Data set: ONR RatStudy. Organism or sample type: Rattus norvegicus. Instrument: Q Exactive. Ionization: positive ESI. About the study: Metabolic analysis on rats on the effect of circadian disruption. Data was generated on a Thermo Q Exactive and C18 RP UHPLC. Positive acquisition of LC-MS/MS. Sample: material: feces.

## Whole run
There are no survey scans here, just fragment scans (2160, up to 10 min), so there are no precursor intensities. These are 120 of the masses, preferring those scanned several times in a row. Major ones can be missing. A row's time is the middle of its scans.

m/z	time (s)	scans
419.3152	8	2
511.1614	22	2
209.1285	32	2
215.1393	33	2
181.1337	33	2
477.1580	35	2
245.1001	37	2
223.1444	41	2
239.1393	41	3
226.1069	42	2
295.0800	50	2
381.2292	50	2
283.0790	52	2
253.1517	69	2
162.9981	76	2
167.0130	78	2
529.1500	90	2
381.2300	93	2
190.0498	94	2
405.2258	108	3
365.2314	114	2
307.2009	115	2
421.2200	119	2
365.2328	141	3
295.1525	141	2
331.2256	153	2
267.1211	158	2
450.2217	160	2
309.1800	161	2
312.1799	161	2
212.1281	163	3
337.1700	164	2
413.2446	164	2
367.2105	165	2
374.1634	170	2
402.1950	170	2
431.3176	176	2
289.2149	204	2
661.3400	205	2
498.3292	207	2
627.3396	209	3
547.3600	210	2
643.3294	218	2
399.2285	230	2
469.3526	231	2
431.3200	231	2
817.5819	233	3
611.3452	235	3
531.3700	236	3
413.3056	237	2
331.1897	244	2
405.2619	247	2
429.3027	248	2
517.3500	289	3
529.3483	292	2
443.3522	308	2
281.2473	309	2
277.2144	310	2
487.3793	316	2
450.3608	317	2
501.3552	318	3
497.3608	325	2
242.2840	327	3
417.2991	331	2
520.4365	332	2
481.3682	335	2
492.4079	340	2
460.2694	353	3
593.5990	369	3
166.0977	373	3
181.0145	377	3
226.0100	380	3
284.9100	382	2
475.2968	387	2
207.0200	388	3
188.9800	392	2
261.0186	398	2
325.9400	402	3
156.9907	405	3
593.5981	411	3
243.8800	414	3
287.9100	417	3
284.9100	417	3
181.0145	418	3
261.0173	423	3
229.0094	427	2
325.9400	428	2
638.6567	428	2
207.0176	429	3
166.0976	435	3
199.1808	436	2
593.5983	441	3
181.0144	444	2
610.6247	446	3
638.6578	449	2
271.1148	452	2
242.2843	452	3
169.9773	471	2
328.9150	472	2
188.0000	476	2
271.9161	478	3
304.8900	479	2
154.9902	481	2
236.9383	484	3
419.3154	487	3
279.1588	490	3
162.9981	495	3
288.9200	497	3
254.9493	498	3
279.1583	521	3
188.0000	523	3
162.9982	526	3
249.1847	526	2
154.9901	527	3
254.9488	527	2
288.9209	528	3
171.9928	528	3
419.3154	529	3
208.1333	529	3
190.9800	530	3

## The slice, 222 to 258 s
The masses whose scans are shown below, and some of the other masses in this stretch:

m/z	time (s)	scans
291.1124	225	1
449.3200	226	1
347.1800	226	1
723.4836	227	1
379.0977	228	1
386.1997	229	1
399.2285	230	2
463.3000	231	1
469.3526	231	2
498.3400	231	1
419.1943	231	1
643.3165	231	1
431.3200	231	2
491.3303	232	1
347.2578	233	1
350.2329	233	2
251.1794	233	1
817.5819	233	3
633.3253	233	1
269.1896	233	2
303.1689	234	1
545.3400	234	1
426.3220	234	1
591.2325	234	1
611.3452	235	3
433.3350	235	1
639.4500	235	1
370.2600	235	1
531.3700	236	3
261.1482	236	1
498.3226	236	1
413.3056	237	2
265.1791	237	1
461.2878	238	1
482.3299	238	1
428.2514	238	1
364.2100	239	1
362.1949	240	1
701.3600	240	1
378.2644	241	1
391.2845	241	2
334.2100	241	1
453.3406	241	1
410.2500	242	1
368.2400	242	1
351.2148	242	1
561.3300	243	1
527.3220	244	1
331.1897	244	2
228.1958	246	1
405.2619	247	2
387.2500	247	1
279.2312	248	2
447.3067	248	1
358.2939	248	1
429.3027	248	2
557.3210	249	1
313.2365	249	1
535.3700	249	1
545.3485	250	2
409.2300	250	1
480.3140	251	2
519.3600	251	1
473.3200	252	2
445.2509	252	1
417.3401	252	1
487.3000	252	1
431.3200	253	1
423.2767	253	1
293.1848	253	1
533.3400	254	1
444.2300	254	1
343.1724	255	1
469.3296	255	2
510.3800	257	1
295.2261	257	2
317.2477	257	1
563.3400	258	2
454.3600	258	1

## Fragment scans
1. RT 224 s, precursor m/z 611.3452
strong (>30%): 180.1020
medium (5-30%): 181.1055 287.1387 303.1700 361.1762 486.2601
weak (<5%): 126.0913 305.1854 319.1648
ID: Likely formula C33H46N4O7 ([M+H]+, ion C33H47N4O7+). Likely class: Tetrapyrroles and derivatives.
Assigned peaks: 180.1020 = C10H14NO2+; 287.1387 = C16H19N2O3+; 303.1700 = C17H23N2O3+; 305.1854 = C17H25N2O3+; 319.1648 = C17H23N2O4+; 361.1762 = C19H25N2O5+; 486.2601 = C26H36N3O6+

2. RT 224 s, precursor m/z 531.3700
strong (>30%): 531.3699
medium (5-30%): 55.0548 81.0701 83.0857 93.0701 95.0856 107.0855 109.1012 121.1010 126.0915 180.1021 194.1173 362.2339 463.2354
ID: Low-mass fragments fit 121.1010 C9H13+, 109.1012 C8H13+, 107.0855 C8H11+, 95.0856 C7H11+, 93.0701 C7H9+, 83.0857 C6H11+, 81.0701 C6H9+, 55.0548 C4H7+. Formula: undetermined. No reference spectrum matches.

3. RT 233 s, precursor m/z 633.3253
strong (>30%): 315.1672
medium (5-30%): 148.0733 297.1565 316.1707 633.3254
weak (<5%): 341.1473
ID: Appears at about the same time as scan 1, and the two masses fit one molecule, C33H46N4O7, as [M+H]+ there and [M+Na]+ here. The ion is then C33H46N4NaO7+.
Assigned peaks: 148.0733 = C7H11NNaO+; 633.3254 = C33H46N4NaO7+ (precursor)

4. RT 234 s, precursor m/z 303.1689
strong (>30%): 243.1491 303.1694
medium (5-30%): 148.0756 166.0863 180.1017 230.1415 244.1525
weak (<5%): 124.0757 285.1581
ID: [M+H]+ of C17H22N2O3; a weak lead is CCC1=C(C)C(=O)NC1=Cc1[nH]c(C)c(CCC(=O)O)c1C or something close to it. Likely class: Tetrapyrroles and derivatives.
Candidates for C17H22N2O3 [M+H]+, with the chance of each: CCC1=C(C)C(=O)NC1=Cc1[nH]c(C)c(CCC(=O)O)c1C 29%; CCC1=C(CC)C(=Cc2[nH]cc(CCC(=O)O)c2C)NC1=O 5%; CCC1=C(C)C(=O)NC1=Cc1cc(C)c(CCCC(=O)O)[nH]1 4%; none of these 62%
Assigned peaks: 124.0757 = C7H10NO+; 148.0756 = C9H10NO+; 166.0863 = C9H12NO2+; 180.1017 = C10H14NO2+; 243.1491 = C15H19N2O+ (loss of C2H4O2); 285.1581 = C17H21N2O2+ (loss of H2O); 303.1694 = C17H23N2O3+ (precursor)

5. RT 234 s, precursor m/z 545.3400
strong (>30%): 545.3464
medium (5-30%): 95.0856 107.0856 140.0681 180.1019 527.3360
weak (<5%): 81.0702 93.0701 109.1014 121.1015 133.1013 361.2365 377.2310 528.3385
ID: Low-mass fragments fit 133.1013 C10H13+, 121.1015 C9H13+, 109.1014 C8H13+, 107.0856 C8H11+, 95.0856 C7H11+, 93.0701 C7H9+, 81.0702 C6H9+. Formula: undetermined. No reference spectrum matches.

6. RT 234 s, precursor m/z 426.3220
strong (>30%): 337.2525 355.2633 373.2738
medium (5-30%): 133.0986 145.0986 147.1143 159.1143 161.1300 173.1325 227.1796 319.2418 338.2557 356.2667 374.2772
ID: Likely formula C24H40O5 ([M+NH4]+, ion C24H44NO5+). Likely class: Steroids and steroid derivatives. A better scan would help confirm this.
Candidates for C24H40O5 [M+NH4]+, with the chance of each: Muricholic acid, CC(CCC(=O)O)C1CCC2C3C(O)C(O)C4CC(O)CCC4(C)C3CCC12C 18%; 3alpha,11beta,12beta-Trihydroxy-5beta-cholan-24-oic Acid, CC(CCC(=O)O)C1CCC2C3CCC4CC(O)CCC4(C)C3C(O)C(O)C12C 9%; 3beta,5alpha,6beta-Trihydroxycholan-24-oic Acid, CC(CCC(=O)O)C1CCC2C3CC(O)C4(O)CC(O)CCC4(C)C3CCC12C 7%; CC(CCC(=O)O)C1CCC2C3C(O)CC4CC(O)CCC4(C)C3C(O)CC12C 7%; 6a,12a-Dihydroxylithocholic acid, CC(CCC(=O)O)C1CCC2C3CC(O)C4CC(O)CCC4(C)C3CC(O)C12C 6%; none of these 53%
Assigned peaks: 173.1325 = C13H17+; 227.1796 = C17H23+; 337.2525 = C24H33O+; 355.2633 = C24H35O2+; 373.2738 = C24H37O3+ (loss of 2 H2O + NH3)

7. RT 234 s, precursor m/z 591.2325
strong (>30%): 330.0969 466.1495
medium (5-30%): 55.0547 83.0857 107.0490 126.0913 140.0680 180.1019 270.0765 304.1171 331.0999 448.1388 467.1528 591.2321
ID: Low-mass fragments fit 83.0857 C6H11+, 55.0547 C4H7+. Formula: undetermined. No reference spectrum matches.

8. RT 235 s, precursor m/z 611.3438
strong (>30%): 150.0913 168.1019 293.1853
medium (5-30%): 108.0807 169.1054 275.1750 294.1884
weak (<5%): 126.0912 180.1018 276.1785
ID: Tentative composition C33H47N4O7+. Likely class: Tetrapyrroles and derivatives.
Assigned peaks: 108.0807 = C7H10N+; 126.0912 = C7H12NO+; 150.0913 = C9H12NO+; 168.1019 = C9H14NO2+; 275.1750 = C16H23N2O2+; 293.1853 = C16H25N2O3+

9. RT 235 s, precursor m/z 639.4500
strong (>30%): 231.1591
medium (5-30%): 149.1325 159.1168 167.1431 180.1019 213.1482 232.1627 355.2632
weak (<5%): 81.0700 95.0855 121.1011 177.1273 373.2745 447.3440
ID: Low-mass fragments fit 159.1168 C12H15+, 149.1325 C11H17+. Formula: undetermined. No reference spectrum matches.

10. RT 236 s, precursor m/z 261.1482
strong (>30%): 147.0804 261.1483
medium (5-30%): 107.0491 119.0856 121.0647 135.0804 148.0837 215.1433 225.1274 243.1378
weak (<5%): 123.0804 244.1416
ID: Level 3: related to the [M+H]+ ion of 5-Methylmellein, Cc1ccc(O)c2c1CC(C)OC2=O, with +C5H8 (+68.0626 Da). 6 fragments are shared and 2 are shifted. That gives C16H20O3 ([M+H]+). The link is tentative.
Assigned peaks: 107.0491 = C7H7O+; 119.0856 = C9H11+; 123.0804 = C8H11O+; 147.0804 = C10H11O+; 215.1433 = C15H19O+ (loss of CH2O2); 243.1378 = C16H19O2+ (loss of H2O); 261.1483 = C16H21O3+ (precursor)

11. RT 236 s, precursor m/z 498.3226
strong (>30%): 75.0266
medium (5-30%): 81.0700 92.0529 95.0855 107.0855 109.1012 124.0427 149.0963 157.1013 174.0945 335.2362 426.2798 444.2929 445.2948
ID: Likely formula C27H47NO5S ([M+H]+, ion C27H48NO5S+). Likely class: Steroids and steroid derivatives.
Candidates for C27H47NO5S [M+H]+, with the chance of each: CSCCNC(=O)CCC(C)C1CCC2C3C(O)C(O)C4CC(O)CCC4(C)C3CC(O)C12C (in silico) 12%; CSCCNC(=O)CCC(C)C1CCC2C3C(O)CC4(O)CC(O)CCC4(C)C3CC(O)C12C (in silico) 4%; none of these 84%
Assigned peaks: 75.0266 = C3H7S+; 81.0700 = C6H9+; 92.0529 = C3H10NS+; 95.0855 = C7H11+; 107.0855 = C8H11+; 109.1012 = C8H13+; 124.0427 = C3H10NO2S+; 149.0963 = C10H13O+; 157.1013 = C12H13+; 174.0945 = C8H16NOS+; 335.2362 = C24H31O+; 444.2929 = C27H42NO2S+ (loss of 3 H2O)

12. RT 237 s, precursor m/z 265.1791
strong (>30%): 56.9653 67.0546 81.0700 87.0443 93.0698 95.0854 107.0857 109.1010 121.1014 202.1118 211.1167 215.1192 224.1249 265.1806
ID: Composition C16H25O3+; not identified further.
Assigned peaks: 67.0546 = C5H7+; 81.0700 = C6H9+; 87.0443 = C4H7O2+; 93.0698 = C7H9+; 95.0854 = C7H11+; 107.0857 = C8H11+; 109.1010 = C8H13+; 121.1014 = C9H13+; 265.1806 = C16H25O3+ (precursor)

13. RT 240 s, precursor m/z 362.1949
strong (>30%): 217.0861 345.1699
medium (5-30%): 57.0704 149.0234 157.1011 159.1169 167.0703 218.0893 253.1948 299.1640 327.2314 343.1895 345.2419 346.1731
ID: Likely formula C20H24O5 ([M+NH4]+, ion C20H28NO5+).
Assigned peaks: 57.0704 = C4H9+; 149.0234 = C8H5O3+; 157.1011 = C12H13+; 159.1169 = C12H15+; 167.0703 = C9H11O3+; 217.0861 = C13H13O3+; 253.1948 = C19H25+; 299.1640 = C19H23O3+ (loss of CH5NO2); 345.1699 = C20H25O5+ (loss of NH3)

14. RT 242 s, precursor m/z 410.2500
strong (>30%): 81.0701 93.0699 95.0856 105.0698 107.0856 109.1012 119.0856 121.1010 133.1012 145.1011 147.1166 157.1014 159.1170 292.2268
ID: Low-mass fragments fit 159.1170 C12H15+, 157.1014 C12H13+, 147.1166 C11H15+, 145.1011 C11H13+, 133.1012 C10H13+, 121.1010 C9H13+, 119.0856 C9H11+, 109.1012 C8H13+, 107.0856 C8H11+, 105.0698 C8H9+, 95.0856 C7H11+, 93.0699 C7H9+, 81.0701 C6H9+. Formula: undetermined. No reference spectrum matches.

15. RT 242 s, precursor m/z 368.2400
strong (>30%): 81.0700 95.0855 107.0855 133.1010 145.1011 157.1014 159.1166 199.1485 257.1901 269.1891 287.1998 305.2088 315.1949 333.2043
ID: Likely formula C20H30O5 ([M+NH4]+, ion C20H34NO5+).
Assigned peaks: 81.0700 = C6H9+; 95.0855 = C7H11+; 107.0855 = C8H11+; 133.1010 = C10H13+; 145.1011 = C11H13+; 157.1014 = C12H13+; 159.1166 = C12H15+; 199.1485 = C15H19+; 257.1901 = C18H25O+; 269.1891 = C19H25O+; 287.1998 = C19H27O2+; 315.1949 = C20H27O3+ (loss of 2 H2O + NH3); 333.2043 = C20H29O4+ (loss of H2O + NH3)

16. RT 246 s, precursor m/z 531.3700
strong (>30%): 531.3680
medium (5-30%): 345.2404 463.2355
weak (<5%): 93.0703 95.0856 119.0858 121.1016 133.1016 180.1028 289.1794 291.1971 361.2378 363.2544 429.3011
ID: Tentative composition C32H51O6+. A better scan would help confirm this.
Assigned peaks: 93.0703 = C7H9+; 95.0856 = C7H11+; 119.0858 = C9H11+; 121.1016 = C9H13+; 133.1016 = C10H13+; 289.1794 = C18H25O3+; 291.1971 = C18H27O3+; 345.2404 = C22H33O3+; 361.2378 = C22H33O4+; 363.2544 = C22H35O4+; 429.3011 = C27H41O4+; 531.3680 = C32H51O6+ (precursor)

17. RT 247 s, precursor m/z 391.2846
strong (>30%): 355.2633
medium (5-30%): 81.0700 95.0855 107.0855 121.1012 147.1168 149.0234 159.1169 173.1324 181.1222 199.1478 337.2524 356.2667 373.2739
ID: [M+H-H2O]+ of C24H40O5; probably cholic acid, CC(CCC(=O)O)C1CCC2C3C(O)CC4CC(O)CCC4(C)C3CC(O)C12C or a near isomer. Likely class: Steroids and steroid derivatives.
Candidates, with the chance of each: cholic acid, CC(CCC(=O)O)C1CCC2C3C(O)CC4CC(O)CCC4(C)C3CC(O)C12C as [M+H-H2O]+ 35%; CC(CCC(=O)O)C1CCC2C3CCC4CC(O)CCC4(C)C34OC4CC12C as [M+H]+ 4%; 3beta-Hydroxy-11-oxo-5beta-cholan-24-oic Acid, CC(CCC(=O)O)C1CCC2C3CCC4CC(O)CCC4(C)C3C(=O)CC12C as [M+H]+ 4%; CC(CCC(=O)O)C1CCC2C3C(O)CC4CC(O)CCC4(C)C3C(O)CC12C as [M+H-H2O]+ 4%; 3alpha,12alpha,15alpha-Trihydroxy-5beta-cholan-24-oic Acid, CC(CCC(=O)O)C1CC(O)C2C3CCC4CC(O)CCC4(C)C3CC(O)C12C as [M+H-H2O]+ 4%; none of these 49%
Assigned peaks: 81.0700 = C6H9+; 95.0855 = C7H11+; 107.0855 = C8H11+; 121.1012 = C9H13+; 147.1168 = C11H15+; 149.0234 = C8H5O3+; 159.1169 = C12H15+; 173.1324 = C13H17+; 181.1222 = C11H17O2+; 199.1478 = C15H19+; 337.2524 = C24H33O+ (loss of 3 H2O); 355.2633 = C24H35O2+ (loss of 2 H2O); 373.2739 = C24H37O3+ (loss of H2O)

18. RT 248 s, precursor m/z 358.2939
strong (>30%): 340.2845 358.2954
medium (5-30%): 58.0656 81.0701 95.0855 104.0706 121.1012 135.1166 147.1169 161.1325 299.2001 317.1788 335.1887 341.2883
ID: Composition C20H40NO4+; not identified further.
Assigned peaks: 58.0656 = C3H8N+; 81.0701 = C6H9+; 95.0855 = C7H11+; 104.0706 = C4H10NO2+; 121.1012 = C9H13+; 135.1166 = C10H15+; 147.1169 = C11H15+; 161.1325 = C12H17+; 340.2845 = C20H38NO3+ (loss of H2O); 358.2954 = C20H40NO4+ (precursor)

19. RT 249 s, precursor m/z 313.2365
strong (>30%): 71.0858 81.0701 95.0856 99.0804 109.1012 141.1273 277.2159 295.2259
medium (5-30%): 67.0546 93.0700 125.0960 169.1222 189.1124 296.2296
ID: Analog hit: 8-hydroxy-8-(3-octyloxiran-2-yl)octanoic acid | CCCCCCCCC1OC1C(O)CCCCCCC(=O)O | [M+H-H2O]+ | delta +15.9949 | +O. 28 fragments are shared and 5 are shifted. That gives C18H33O4+. The formula is firmer than the structure.
Assigned peaks: 67.0546 = C5H7+; 71.0858 = C5H11+; 81.0701 = C6H9+; 93.0700 = C7H9+; 95.0856 = C7H11+; 99.0804 = C6H11O+; 109.1012 = C8H13+; 125.0960 = C8H13O+; 141.1273 = C9H17O+; 277.2159 = C18H29O2+ (loss of 2 H2O); 295.2259 = C18H31O3+ (loss of H2O)

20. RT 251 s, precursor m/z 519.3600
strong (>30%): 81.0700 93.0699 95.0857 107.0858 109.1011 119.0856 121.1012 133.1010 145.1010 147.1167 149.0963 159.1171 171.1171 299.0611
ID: Low-mass fragments fit 171.1171 C13H15+, 159.1171 C12H15+, 147.1167 C11H15+, 145.1010 C11H13+, 133.1010 C10H13+, 121.1012 C9H13+, 119.0856 C9H11+, 109.1011 C8H13+, 107.0858 C8H11+, 95.0857 C7H11+, 93.0699 C7H9+, 81.0700 C6H9+. Formula: undetermined. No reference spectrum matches.

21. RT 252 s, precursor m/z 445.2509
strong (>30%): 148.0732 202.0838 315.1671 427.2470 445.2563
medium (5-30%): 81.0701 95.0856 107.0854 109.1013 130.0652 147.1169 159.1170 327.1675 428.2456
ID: Low-mass fragments fit 159.1170 C12H15+, 147.1169 C11H15+, 130.0652 C9H8N+, 109.1013 C8H13+, 107.0854 C8H11+, 95.0856 C7H11+, 81.0701 C6H9+. Formula: undetermined. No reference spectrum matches.

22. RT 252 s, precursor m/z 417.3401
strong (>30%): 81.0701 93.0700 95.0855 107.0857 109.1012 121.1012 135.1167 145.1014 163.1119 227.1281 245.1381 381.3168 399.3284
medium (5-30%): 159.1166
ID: Precursor loses H2O to 399.3284. Low-mass fragments fit 159.1166 C12H15+, 145.1014 C11H13+, 135.1167 C10H15+, 121.1012 C9H13+, 109.1012 C8H13+, 107.0857 C8H11+, 95.0855 C7H11+, 93.0700 C7H9+, 81.0701 C6H9+. Formula: undetermined. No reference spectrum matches.

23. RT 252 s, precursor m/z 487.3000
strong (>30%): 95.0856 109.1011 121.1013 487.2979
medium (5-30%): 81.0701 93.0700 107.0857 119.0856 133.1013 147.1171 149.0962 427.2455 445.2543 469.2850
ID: Precursor loses C3H6 to 445.2543. Low-mass fragments fit 147.1171 C11H15+, 133.1013 C10H13+, 121.1013 C9H13+, 119.0856 C9H11+, 109.1011 C8H13+, 107.0857 C8H11+, 95.0856 C7H11+, 93.0700 C7H9+, 81.0701 C6H9+. Candidate ion formulas, none certain: C24H43N2O8+ 0.10. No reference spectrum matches.

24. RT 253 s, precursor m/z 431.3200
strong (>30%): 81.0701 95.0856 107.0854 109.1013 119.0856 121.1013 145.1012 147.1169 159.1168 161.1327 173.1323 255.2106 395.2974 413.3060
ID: Precursor loses 2 H2O to 395.2974. Low-mass fragments fit 173.1323 C13H17+, 161.1327 C12H17+, 159.1168 C12H15+, 147.1169 C11H15+, 145.1012 C11H13+, 121.1013 C9H13+, 119.0856 C9H11+, 109.1013 C8H13+, 107.0854 C8H11+, 95.0856 C7H11+, 81.0701 C6H9+. Formula: undetermined. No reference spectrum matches.

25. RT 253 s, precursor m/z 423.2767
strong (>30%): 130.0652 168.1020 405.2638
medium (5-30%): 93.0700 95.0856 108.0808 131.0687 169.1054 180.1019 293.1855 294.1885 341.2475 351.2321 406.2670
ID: Low-mass fragments fit 130.0652 C9H8N+, 108.0808 C7H10N+, 95.0856 C7H11+, 93.0700 C7H9+. Formula: undetermined. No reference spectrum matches.

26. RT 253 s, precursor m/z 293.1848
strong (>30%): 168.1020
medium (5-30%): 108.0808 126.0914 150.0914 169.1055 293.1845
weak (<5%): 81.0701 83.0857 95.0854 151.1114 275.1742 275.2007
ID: Composition C16H25N2O3+; not identified further. A better scan would help confirm this.
Assigned peaks: 83.0857 = C6H11+; 95.0854 = C7H11+; 108.0808 = C7H10N+; 126.0914 = C7H12NO+; 150.0914 = C9H12NO+; 168.1020 = C9H14NO2+; 293.1845 = C16H25N2O3+ (precursor)

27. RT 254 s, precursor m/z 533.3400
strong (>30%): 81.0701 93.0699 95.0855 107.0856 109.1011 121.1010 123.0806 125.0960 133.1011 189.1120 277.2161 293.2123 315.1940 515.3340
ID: Low-mass fragments fit 133.1011 C10H13+, 121.1010 C9H13+, 109.1011 C8H13+, 107.0856 C8H11+, 95.0855 C7H11+, 93.0699 C7H9+, 81.0701 C6H9+. Formula: undetermined. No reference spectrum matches.

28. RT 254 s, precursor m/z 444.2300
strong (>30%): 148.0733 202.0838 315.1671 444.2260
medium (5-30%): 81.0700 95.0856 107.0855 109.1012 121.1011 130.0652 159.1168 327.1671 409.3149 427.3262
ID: Low-mass fragments fit 159.1168 C12H15+, 130.0652 C9H8N+, 121.1011 C9H13+, 109.1012 C8H13+, 107.0855 C8H11+, 95.0856 C7H11+, 81.0700 C6H9+. Formula: undetermined. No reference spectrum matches.

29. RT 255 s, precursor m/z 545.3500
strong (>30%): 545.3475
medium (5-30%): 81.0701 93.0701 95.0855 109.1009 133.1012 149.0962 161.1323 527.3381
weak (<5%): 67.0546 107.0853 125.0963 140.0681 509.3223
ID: Tentative composition C32H49O7+. A better scan would help confirm this.
Assigned peaks: 67.0546 = C5H7+; 81.0701 = C6H9+; 93.0701 = C7H9+; 95.0855 = C7H11+; 107.0853 = C8H11+; 109.1009 = C8H13+; 125.0963 = C8H13O+; 133.1012 = C10H13+; 149.0962 = C10H13O+; 161.1323 = C12H17+; 527.3381 = C32H47O6+ (loss of H2O); 545.3475 = C32H49O7+ (precursor)

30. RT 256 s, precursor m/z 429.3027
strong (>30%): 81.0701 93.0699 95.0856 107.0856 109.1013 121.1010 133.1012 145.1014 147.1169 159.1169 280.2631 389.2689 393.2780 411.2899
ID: Composition C27H41O4+; not identified further. A better scan would help confirm this.
Assigned peaks: 81.0701 = C6H9+; 93.0699 = C7H9+; 95.0856 = C7H11+; 107.0856 = C8H11+; 109.1013 = C8H13+; 121.1010 = C9H13+; 133.1012 = C10H13+; 145.1014 = C11H13+; 147.1169 = C11H15+; 159.1169 = C12H15+; 389.2689 = C24H37O4+ (loss of C3H4); 393.2780 = C27H37O2+ (loss of 2 H2O); 411.2899 = C27H39O3+ (loss of H2O)

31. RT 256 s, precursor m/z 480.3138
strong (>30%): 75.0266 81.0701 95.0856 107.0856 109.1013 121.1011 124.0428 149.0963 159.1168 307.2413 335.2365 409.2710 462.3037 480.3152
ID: Tentative composition C27H46NO4S+.
Candidates for C27H45NO4S [M+H]+, with the chance of each: CSCCNC(=O)CCC(C)C1CCC2C3C(=O)C(O)C4CC(O)CCC4(C)C3CCC12C (in silico) 10%; none of these 90%
Assigned peaks: 75.0266 = C3H7S+; 81.0701 = C6H9+; 95.0856 = C7H11+; 107.0856 = C8H11+; 109.1013 = C8H13+; 121.1011 = C9H13+; 124.0428 = C3H10NO2S+; 149.0963 = C10H13O+; 159.1168 = C12H15+; 335.2365 = C24H31O+; 462.3037 = C27H44NO3S+ (loss of H2O); 480.3152 = C27H46NO4S+ (precursor)

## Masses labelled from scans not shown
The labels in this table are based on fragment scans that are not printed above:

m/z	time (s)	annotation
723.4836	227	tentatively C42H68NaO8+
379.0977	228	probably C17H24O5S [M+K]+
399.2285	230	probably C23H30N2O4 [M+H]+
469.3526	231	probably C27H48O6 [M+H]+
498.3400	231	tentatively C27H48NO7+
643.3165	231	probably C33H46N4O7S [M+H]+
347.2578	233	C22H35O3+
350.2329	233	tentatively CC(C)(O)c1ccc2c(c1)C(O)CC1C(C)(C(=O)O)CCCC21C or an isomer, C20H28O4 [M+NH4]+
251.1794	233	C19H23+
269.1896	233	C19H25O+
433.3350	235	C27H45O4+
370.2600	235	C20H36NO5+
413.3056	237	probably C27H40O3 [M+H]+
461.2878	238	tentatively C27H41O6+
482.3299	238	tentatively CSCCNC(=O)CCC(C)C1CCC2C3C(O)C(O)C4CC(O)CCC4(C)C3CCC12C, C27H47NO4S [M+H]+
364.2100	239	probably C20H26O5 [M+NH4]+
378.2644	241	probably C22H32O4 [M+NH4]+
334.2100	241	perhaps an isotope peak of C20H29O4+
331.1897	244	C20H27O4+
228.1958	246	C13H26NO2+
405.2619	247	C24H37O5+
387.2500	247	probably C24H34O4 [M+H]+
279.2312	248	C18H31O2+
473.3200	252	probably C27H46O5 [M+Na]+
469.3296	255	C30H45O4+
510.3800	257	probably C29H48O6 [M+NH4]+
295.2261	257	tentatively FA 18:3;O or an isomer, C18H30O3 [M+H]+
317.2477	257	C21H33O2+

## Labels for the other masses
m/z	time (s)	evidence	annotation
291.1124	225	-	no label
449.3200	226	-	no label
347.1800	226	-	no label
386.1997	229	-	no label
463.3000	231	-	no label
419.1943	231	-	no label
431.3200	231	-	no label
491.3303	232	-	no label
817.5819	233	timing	probably [2M+H]+ of the molecule that gives 426.3220 (C24H40O5)
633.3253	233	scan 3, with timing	probably [M+Na]+ of the molecule that gives 611.3452 (C33H46N4O7)
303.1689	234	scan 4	tentatively CCC1=C(C)C(=O)NC1=Cc1[nH]c(C)c(CCC(=O)O)c1C or an isomer, C17H22N2O3 [M+H]+
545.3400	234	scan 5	no label
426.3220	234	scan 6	probably C24H40O5 [M+NH4]+
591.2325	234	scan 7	no label
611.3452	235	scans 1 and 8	probably C33H46N4O7 [M+H]+
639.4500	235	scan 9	no label
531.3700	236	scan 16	tentatively C32H51O6+
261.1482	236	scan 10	probably C16H20O3 [M+H]+
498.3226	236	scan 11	probably C27H47NO5S [M+H]+
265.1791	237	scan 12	C16H25O3+
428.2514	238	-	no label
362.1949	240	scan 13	probably C20H24O5 [M+NH4]+
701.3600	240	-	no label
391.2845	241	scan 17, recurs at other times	likely cholic acid or an isomer, C24H40O5 [M+H-H2O]+ (perhaps background, or a peak's tail)
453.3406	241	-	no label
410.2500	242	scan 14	no label
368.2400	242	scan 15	probably C20H30O5 [M+NH4]+
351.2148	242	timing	probably [M+H]+ of the molecule that gives 368.2400 (C20H30O5)
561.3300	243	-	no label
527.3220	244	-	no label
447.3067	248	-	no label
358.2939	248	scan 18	C20H40NO4+
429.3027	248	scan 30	probably C27H41O4+
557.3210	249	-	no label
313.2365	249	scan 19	C18H33O4+
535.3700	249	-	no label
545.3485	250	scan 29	tentatively C32H49O7+
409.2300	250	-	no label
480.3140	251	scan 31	tentatively C27H46NO4S+
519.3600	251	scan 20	no label
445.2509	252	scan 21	no label
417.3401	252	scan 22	no label
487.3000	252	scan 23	no label
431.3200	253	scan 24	no label
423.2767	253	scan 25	no label
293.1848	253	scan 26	probably C16H25N2O3+
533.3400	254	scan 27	no label
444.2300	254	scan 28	no label
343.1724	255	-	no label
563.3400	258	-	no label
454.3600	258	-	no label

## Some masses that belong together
- At 234 s, 2 masses probably come from one molecule, C24H40O5: 426.3220 [M+NH4]+ and 817.5819 [2M+H]+.
- At 235 s, 2 masses probably come from one molecule, C33H46N4O7: 611.3452 [M+H]+ and 633.3253 [M+Na]+.
- At 242 s, 2 masses probably come from one molecule, C20H30O5: 368.2400 [M+NH4]+ and 351.2148 [M+H]+.